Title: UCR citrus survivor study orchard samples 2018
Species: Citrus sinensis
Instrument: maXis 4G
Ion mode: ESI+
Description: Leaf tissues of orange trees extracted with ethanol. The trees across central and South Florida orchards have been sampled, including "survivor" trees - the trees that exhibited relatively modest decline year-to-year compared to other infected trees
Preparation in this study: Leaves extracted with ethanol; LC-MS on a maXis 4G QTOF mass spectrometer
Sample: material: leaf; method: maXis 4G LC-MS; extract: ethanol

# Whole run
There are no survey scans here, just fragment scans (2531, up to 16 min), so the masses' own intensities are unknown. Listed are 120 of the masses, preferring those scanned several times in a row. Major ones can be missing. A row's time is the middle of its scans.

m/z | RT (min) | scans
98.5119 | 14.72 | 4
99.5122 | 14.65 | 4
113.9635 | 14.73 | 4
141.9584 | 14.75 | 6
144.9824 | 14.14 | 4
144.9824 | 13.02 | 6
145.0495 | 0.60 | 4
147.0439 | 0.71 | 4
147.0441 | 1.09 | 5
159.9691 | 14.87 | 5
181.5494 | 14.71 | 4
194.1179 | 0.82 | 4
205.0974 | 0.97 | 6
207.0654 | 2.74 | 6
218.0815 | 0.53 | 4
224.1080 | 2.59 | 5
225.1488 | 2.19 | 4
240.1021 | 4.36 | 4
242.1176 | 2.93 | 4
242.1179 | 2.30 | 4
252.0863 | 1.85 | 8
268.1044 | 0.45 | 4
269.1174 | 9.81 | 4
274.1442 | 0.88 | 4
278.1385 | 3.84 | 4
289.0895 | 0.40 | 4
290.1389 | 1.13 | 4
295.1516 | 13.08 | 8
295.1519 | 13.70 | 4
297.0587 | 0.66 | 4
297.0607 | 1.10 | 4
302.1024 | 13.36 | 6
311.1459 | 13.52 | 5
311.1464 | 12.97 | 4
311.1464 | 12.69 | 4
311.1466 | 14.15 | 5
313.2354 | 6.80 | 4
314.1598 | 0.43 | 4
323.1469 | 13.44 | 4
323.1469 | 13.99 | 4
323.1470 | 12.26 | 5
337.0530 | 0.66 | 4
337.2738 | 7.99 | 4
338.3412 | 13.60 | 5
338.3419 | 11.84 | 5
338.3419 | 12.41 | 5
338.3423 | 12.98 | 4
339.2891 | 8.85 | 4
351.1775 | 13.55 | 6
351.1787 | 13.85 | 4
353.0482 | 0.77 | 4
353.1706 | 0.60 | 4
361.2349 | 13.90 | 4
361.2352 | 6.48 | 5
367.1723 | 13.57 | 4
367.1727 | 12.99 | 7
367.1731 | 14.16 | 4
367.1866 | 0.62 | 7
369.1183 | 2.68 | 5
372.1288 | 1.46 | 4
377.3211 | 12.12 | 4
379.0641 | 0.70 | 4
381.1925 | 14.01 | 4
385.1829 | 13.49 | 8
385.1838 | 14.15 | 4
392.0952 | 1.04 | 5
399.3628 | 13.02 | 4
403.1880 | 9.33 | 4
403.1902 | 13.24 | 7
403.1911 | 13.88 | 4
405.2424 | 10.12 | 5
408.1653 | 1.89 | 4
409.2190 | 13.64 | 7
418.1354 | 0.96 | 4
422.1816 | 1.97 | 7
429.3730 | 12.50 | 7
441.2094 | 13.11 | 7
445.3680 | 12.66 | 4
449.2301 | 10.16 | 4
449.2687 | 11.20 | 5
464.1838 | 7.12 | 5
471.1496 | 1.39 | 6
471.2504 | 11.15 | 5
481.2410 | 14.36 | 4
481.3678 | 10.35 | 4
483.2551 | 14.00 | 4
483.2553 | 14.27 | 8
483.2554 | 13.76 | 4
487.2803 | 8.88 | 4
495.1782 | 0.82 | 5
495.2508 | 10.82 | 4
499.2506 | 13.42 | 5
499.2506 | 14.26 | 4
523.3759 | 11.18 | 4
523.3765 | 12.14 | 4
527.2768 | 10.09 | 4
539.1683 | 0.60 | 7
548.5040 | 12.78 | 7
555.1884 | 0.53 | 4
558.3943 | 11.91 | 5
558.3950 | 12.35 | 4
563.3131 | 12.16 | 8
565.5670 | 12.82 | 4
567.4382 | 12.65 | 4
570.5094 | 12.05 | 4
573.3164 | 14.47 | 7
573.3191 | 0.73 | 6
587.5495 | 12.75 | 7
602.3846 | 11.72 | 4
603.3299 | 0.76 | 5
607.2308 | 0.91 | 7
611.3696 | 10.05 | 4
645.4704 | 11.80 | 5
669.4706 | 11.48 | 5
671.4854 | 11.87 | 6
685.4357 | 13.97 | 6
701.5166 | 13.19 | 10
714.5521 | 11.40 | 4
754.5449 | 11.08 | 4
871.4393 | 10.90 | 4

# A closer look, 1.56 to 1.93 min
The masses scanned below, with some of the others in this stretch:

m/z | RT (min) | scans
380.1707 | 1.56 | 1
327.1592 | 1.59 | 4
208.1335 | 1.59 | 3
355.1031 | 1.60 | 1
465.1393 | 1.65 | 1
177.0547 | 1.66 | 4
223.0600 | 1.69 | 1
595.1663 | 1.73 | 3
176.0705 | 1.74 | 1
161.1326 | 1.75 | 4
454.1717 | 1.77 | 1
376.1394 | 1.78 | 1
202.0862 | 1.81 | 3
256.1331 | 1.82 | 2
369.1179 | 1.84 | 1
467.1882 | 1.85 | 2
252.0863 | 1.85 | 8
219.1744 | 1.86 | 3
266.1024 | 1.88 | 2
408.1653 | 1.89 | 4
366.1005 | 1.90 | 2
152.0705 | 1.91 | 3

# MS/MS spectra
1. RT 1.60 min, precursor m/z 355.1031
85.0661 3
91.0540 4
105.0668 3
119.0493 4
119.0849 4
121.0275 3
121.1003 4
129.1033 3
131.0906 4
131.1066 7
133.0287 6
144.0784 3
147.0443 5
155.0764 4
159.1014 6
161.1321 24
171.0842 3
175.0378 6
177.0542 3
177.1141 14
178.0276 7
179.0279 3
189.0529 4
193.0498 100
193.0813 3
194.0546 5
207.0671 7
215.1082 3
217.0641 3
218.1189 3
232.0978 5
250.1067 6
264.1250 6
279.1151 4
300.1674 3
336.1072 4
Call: Ion C16H19O9+, likely [M+H]+ of C16H18O9; structure open.
Ranked candidates for C16H18O9 [M+H]+:
- daphnetin 7-O-methyl ether 8-glucoside, COc1ccc2ccc(=O)oc2c1OC1OC(CO)C(O)C(O)C1O, p=19%
- COc1c(OC2OC(CO)C(O)C(O)C2O)ccc2ccc(=O)oc12, p=3%
- Scopolin, COc1cc2ccc(=O)oc2cc1OC1OC(CO)C(O)C(O)C1O, p=3%
- not listed, p=75%
Peak formulas, by exact mass:
- 91.0540 C7H7+
- 119.0849 C9H11+
- 133.0287 C8H5O2+
- 147.0443 C9H7O2+
- 159.1014 C8H15O3+
- 161.1321 C12H17+
- 175.0378 C10H7O3+
- 193.0498 C10H9O4+

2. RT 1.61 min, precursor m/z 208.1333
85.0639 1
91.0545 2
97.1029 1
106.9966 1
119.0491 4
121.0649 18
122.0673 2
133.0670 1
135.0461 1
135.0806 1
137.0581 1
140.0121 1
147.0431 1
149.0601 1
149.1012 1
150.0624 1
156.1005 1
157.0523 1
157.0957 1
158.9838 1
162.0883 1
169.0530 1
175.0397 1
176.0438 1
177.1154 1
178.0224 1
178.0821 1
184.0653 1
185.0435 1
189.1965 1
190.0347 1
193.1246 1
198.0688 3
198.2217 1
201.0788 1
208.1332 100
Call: Composition C12H18NO2+; not identified further.
Peak formulas, by exact mass:
- 85.0639 C5H9O+
- 91.0545 C7H7+
- 119.0491 C8H7O+ (loss of C4H11NO)
- 121.0649 C8H9O+ (loss of C4H9NO)
- 135.0806 C9H11O+ (loss of C3H7NO)
- 149.0601 C9H9O2+ (loss of C3H9N)
- 208.1332 C12H18NO2+ precursor

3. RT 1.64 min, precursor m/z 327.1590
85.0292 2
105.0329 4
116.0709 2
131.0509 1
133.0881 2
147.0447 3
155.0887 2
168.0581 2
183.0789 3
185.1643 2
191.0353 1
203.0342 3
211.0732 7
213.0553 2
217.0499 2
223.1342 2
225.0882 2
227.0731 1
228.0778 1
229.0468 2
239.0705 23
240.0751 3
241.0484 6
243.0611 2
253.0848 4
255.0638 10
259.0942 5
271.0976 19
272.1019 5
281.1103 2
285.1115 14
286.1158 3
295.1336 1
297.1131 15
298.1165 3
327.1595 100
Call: Ion C20H23O4+, likely [M+H]+ of C20H22O4; structure open.
Ranked candidates for C20H22O4 [M+H]+:
- Dentatin, C=CC(C)(C)c1c2c(c(OC)c3ccc(=O)oc13)C=CC(C)(C)O2, p=29%
- C=CC(C)(C)c1c(OC)c2c(c3ccc(=O)oc13)OC(C)(C)C=C2, p=17%
- not listed, p=54%
Peak formulas, by exact mass:
- 85.0292 C4H5O2+
- 105.0329 C7H5O+
- 147.0447 C9H7O2+
- 203.0342 C11H7O4+
- 213.0553 C13H9O3+
- 217.0499 C12H9O4+
- 223.1342 C13H19O3+
- 239.0705 C15H11O3+ (loss of C5H12O)
- 241.0484 C14H9O4+ (loss of C6H14)
- 253.0848 C16H13O3+ (loss of C4H10O)
- 255.0638 C15H11O4+ (loss of C5H12)
- 271.0976 C16H15O4+ (loss of C4H8)
- 285.1115 C17H17O4+ (loss of C3H6)
- 295.1336 C19H19O3+ (loss of CH4O)
- 297.1131 C18H17O4+ (loss of C2H6)
- 327.1595 C20H23O4+ precursor

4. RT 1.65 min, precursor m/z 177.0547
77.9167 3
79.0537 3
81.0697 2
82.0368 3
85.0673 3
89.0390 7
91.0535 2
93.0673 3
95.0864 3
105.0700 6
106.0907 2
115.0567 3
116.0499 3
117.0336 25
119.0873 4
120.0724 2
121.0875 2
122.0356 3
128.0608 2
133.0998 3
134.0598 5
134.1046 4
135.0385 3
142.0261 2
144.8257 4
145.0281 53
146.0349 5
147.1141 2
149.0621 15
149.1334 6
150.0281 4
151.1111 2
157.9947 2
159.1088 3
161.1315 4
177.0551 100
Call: Composition C10H9O3+; not identified further. Possibly formed in the source.
Peak formulas, by exact mass:
- 79.0537 C6H7+ (loss of C4H2O3)
- 89.0390 C7H5+ (loss of C3H4O3)
- 91.0535 C7H7+ (loss of C3H2O3)
- 105.0700 C8H9+ (loss of C2O3)
- 117.0336 C8H5O+ (loss of C2H4O2)
- 145.0281 C9H5O2+ (loss of CH4O)
- 177.0551 C10H9O3+ precursor

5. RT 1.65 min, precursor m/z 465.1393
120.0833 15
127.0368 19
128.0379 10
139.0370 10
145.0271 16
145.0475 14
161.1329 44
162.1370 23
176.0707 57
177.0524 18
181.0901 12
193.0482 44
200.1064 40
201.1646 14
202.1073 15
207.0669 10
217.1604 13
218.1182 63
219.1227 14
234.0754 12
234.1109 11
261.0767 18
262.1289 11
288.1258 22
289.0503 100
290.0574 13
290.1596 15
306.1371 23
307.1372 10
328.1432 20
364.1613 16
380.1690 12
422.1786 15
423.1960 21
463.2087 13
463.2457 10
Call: Ion formula probably C22H25O11+. A better scan would help confirm this. Much of the strong signal is not assigned to this ion.

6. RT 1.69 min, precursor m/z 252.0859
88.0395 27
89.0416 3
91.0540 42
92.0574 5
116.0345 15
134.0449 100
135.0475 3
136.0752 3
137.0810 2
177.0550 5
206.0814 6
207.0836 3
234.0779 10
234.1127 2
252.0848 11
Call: Formula C12H13NO5, ion [M+H]+. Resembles Phenylacetylaspartic acid (O=C(O)CC(NC(=O)Cc1ccccc1)C(=O)O) but not peak for peak; possibly an isomer.
Peak formulas, by exact mass:
- 88.0395 C3H6NO2+
- 91.0540 C7H7+
- 116.0345 C4H6NO3+
- 134.0449 C4H8NO4+
- 136.0752 C8H10NO+
- 206.0814 C11H12NO3+ (loss of CH2O2)
- 252.0848 C12H14NO5+ precursor

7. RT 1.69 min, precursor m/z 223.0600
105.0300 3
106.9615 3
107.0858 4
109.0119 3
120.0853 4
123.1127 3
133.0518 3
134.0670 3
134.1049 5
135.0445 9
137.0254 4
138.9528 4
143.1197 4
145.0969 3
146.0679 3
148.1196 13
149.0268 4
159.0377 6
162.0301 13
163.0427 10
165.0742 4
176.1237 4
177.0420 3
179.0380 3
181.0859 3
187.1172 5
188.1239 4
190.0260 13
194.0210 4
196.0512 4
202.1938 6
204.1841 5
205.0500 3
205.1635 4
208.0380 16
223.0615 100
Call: Composition C11H11O5+; not identified further.

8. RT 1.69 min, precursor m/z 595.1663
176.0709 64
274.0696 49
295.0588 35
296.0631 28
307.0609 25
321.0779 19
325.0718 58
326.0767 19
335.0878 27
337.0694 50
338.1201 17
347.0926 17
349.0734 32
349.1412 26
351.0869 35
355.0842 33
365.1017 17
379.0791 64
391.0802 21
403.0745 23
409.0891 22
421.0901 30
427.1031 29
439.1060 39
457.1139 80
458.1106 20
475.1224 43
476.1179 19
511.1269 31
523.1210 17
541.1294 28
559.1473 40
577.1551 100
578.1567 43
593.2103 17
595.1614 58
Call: Composition C27H31O15+; not identified further.
Peak formulas, by exact mass:
- 274.0696 C11H14O8+•
- 295.0588 C17H11O5+
- 307.0609 C18H11O5+
- 325.0718 C18H13O6+
- 337.0694 C19H13O6+
- 349.1412 C22H21O4+
- 351.0869 C20H15O6+
- 365.1017 C21H17O6+
- 427.1031 C22H19O9+
- 439.1060 C16H23O14+
- 457.1139 C23H21O10+
- 475.1224 C23H23O11+
- 476.1179 C19H24O14+•
- 523.1210 C27H23O11+
- 559.1473 C27H27O13+ (loss of 2 H2O)
- 577.1551 C27H29O14+ (loss of H2O)
- 595.1614 C27H31O15+ precursor

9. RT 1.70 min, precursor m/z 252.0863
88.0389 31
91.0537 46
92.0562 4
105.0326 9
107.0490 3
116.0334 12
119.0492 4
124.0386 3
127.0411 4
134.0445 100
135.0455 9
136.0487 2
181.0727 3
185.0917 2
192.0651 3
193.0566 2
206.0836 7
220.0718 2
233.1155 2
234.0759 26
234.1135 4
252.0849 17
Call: Level 3: C12H13NO5 | [M+H]+ | Phenylacetylaspartic acid or isomer | O=C(O)CC(NC(=O)Cc1ccccc1)C(=O)O.
Peak formulas, by exact mass:
- 88.0389 C3H6NO2+
- 91.0537 C7H7+
- 116.0334 C4H6NO3+
- 134.0445 C4H8NO4+
- 234.0759 C12H12NO4+ (loss of H2O)
- 252.0849 C12H14NO5+ precursor

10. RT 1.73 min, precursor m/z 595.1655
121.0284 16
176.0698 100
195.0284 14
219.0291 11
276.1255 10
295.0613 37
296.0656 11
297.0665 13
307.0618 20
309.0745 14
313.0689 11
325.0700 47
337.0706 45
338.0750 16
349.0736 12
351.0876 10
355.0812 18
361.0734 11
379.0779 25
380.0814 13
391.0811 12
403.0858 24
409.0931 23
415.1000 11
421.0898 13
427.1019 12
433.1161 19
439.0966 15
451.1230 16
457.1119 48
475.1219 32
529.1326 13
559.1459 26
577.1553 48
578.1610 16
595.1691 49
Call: Composition C27H31O15+; not identified further.
Peak formulas, by exact mass:
- 121.0284 C7H5O2+
- 195.0284 C9H7O5+
- 219.0291 C11H7O5+
- 295.0613 C17H11O5+
- 307.0618 C18H11O5+
- 309.0745 C18H13O5+
- 313.0689 C17H13O6+
- 325.0700 C18H13O6+
- 337.0706 C19H13O6+
- 351.0876 C20H15O6+
- 355.0812 C19H15O7+
- 403.0858 C16H19O12+
- 415.1000 C21H19O9+
- 427.1019 C22H19O9+
- 451.1230 C21H23O11+
- 457.1119 C23H21O10+
- 475.1219 C23H23O11+
- 529.1326 C26H25O12+
- 559.1459 C27H27O13+ (loss of 2 H2O)
- 577.1553 C27H29O14+ (loss of H2O)
- 595.1691 C27H31O15+ precursor

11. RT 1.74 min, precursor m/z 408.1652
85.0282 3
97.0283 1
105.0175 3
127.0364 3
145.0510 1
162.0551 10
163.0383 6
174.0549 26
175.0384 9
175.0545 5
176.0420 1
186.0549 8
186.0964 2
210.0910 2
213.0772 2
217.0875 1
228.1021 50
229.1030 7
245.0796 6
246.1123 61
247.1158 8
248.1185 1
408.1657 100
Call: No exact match. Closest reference: Columbianetin glucopyranoside, CC(C)(OC1OC(CO)C(O)C(O)C1O)C1Cc2c(ccc3ccc(=O)oc23)O1 ([M+H]+ 409.1493), shifted by -0.9840 (+HN -O). Ion C20H26NO8+, neutral C20H25NO8. The scaffold is a hypothesis.
Peak formulas, by exact mass:
- 85.0282 C4H5O2+
- 162.0551 C9H8NO2+
- 163.0383 C9H7O3+
- 174.0549 C10H8NO2+
- 175.0384 C10H7O3+
- 186.0549 C11H8NO2+
- 228.1021 C14H14NO2+
- 246.1123 C14H16NO3+
- 408.1657 C20H26NO8+ precursor

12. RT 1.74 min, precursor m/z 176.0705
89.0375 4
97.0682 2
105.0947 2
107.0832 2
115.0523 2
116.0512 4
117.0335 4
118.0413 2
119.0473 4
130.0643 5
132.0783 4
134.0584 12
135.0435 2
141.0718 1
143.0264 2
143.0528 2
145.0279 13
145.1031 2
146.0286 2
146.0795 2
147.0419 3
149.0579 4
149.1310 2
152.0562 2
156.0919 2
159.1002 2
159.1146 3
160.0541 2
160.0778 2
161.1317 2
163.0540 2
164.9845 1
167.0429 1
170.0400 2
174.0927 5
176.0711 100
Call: Ion C10H10NO2+, likely [M+H]+ of C10H9NO2; structure open.

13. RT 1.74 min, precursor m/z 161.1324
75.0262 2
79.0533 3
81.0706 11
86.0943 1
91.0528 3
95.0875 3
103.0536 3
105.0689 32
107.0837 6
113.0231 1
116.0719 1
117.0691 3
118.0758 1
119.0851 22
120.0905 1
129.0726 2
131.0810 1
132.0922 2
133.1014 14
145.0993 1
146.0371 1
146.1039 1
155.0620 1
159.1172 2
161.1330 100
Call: Composition C12H17+; not identified further.
Peak formulas, by exact mass:
- 79.0533 C6H7+ (loss of C6H10)
- 81.0706 C6H9+ (loss of C6H8)
- 103.0536 C8H7+ (loss of C4H10)
- 105.0689 C8H9+ (loss of C4H8)
- 117.0691 C9H9+ (loss of C3H8)
- 119.0851 C9H11+ (loss of C3H6)
- 133.1014 C10H13+ (loss of C2H4)
- 161.1330 C12H17+ precursor

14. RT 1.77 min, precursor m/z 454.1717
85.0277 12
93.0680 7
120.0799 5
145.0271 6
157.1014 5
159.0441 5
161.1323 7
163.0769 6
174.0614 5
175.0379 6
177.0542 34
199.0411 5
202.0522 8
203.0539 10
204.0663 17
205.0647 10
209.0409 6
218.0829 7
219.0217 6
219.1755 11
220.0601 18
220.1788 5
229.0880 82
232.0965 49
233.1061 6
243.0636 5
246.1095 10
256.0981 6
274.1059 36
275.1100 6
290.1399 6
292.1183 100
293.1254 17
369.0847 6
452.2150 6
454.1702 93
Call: Ion C21H28NO10+, likely [M+H]+ of C21H27NO10; structure open.
Peak formulas, by exact mass:
- 85.0277 C4H5O2+
- 120.0799 C8H10N+
- 157.1014 C12H13+
- 159.0441 C10H7O2+
- 161.1323 C12H17+
- 175.0379 C10H7O3+
- 177.0542 C10H9O3+
- 203.0539 C8H11O6+
- 204.0663 C11H10NO3+
- 205.0647 C15H9O+
- 219.1755 C15H23O+
- 220.0601 C11H10NO4+
- 229.0880 C17H11N+•
- 232.0965 C13H14NO3+
- 243.0636 C14H11O4+
- 256.0981 C15H14NO3+
- 274.1059 C15H16NO4+
- 290.1399 C16H20NO4+
- 292.1183 C15H18NO5+
- 293.1254 C15H19NO5+•
- 454.1702 C21H28NO10+ precursor

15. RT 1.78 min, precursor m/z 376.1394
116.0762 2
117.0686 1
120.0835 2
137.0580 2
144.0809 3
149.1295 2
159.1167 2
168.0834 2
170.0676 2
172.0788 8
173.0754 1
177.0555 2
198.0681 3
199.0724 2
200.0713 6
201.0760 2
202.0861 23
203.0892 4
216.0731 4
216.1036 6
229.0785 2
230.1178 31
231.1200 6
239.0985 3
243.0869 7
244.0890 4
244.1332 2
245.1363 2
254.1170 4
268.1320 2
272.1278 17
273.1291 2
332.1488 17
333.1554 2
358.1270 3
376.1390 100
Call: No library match. Tentative formulas, best first: C14H27NNaO7S+, score 0.13. Neutral losses: CO2 to 332.1488. Fragments with one fitting formula: 159.1167 C12H15+, 144.0809 C10H10N+.

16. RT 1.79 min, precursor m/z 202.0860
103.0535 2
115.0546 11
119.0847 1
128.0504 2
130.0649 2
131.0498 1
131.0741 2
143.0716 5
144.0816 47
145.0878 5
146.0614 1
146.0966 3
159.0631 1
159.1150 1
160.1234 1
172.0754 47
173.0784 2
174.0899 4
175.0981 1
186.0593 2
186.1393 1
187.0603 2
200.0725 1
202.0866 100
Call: Composition C12H12NO2+; not identified further.
Peak formulas, by exact mass:
- 115.0546 C9H7+ (loss of C3H5NO2)
- 144.0816 C10H10N+ (loss of C2H2O2)
- 146.0966 C10H12N+ (loss of C2O2)
- 172.0754 C11H10NO+ (loss of CH2O)
- 202.0866 C12H12NO2+ precursor

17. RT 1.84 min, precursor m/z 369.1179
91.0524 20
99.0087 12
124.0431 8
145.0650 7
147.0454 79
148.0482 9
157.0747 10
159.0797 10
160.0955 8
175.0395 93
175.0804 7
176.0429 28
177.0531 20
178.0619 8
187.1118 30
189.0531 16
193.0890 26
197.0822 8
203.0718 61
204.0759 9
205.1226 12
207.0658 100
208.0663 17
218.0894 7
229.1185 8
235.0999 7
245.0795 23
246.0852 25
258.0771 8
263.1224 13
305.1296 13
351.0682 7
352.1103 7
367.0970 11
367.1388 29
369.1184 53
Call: Ion C17H21O9+, likely [M+H]+ of C17H20O9; structure open.

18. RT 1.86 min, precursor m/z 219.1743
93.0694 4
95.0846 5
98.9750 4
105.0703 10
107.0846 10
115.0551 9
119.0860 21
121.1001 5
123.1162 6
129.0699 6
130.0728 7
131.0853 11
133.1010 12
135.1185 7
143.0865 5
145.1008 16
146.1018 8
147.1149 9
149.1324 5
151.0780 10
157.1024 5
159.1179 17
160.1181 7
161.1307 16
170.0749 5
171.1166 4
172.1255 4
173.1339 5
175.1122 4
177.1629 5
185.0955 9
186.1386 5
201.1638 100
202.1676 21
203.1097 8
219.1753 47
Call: Composition C15H23O+; not identified further. A better scan would help confirm this.
Peak formulas, by exact mass:
- 95.0846 C7H11+
- 105.0703 C8H9+
- 107.0846 C8H11+
- 115.0551 C9H7+
- 119.0860 C9H11+
- 121.1001 C9H13+ (loss of C6H10O)
- 123.1162 C9H15+ (loss of C6H8O)
- 131.0853 C10H11+ (loss of C5H12O)
- 133.1010 C10H13+ (loss of C5H10O)
- 145.1008 C11H13+ (loss of C4H10O)
- 149.1324 C11H17+ (loss of C4H6O)
- 177.1629 C13H21+ (loss of C2H2O)
- 201.1638 C15H21+ (loss of H2O)
- 219.1753 C15H23O+ precursor

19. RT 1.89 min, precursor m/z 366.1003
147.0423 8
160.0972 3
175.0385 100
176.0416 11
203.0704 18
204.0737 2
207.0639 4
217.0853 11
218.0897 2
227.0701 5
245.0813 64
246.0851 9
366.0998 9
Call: Ion formula probably C17H20NO6S+.
Peak formulas, by exact mass:
- 175.0385 C10H7O3+
- 203.0704 C12H11O3+
- 217.0853 C13H13O3+
- 227.0701 C14H11O3+
- 245.0813 C14H13O4+
- 366.0998 C17H20NO6S+ precursor

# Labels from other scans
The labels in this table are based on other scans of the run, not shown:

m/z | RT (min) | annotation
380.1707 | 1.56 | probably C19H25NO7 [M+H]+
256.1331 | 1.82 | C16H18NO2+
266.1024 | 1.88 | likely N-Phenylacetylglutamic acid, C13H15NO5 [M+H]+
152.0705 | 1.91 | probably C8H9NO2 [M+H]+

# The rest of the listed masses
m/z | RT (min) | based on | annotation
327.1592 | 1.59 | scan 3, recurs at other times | probably C20H22O4 [M+H]+ (perhaps background, or a peak's tail)
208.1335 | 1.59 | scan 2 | C12H18NO2+
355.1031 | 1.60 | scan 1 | probably C16H18O9 [M+H]+
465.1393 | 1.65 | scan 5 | tentatively C22H25O11+ (the spectrum may be mixed)
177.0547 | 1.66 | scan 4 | C10H9O3+
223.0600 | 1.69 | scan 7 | probably C11H11O5+
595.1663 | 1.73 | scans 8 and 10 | C27H31O15+
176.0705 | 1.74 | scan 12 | probably C10H9NO2 [M+H]+
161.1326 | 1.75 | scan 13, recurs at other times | C12H17+ (perhaps background, or a peak's tail)
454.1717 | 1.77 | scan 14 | probably C21H27NO10 [M+H]+
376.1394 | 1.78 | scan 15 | no label
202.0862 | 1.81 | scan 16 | C12H12NO2+
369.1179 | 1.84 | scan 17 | probably C17H20O9 [M+H]+
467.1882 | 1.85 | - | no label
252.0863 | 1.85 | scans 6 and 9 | tentatively Phenylacetylaspartic acid or an isomer, C12H13NO5 [M+H]+
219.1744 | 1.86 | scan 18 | probably C15H23O+
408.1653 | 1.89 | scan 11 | probably C20H25NO8 [M+H]+
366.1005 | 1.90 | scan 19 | tentatively C17H20NO6S+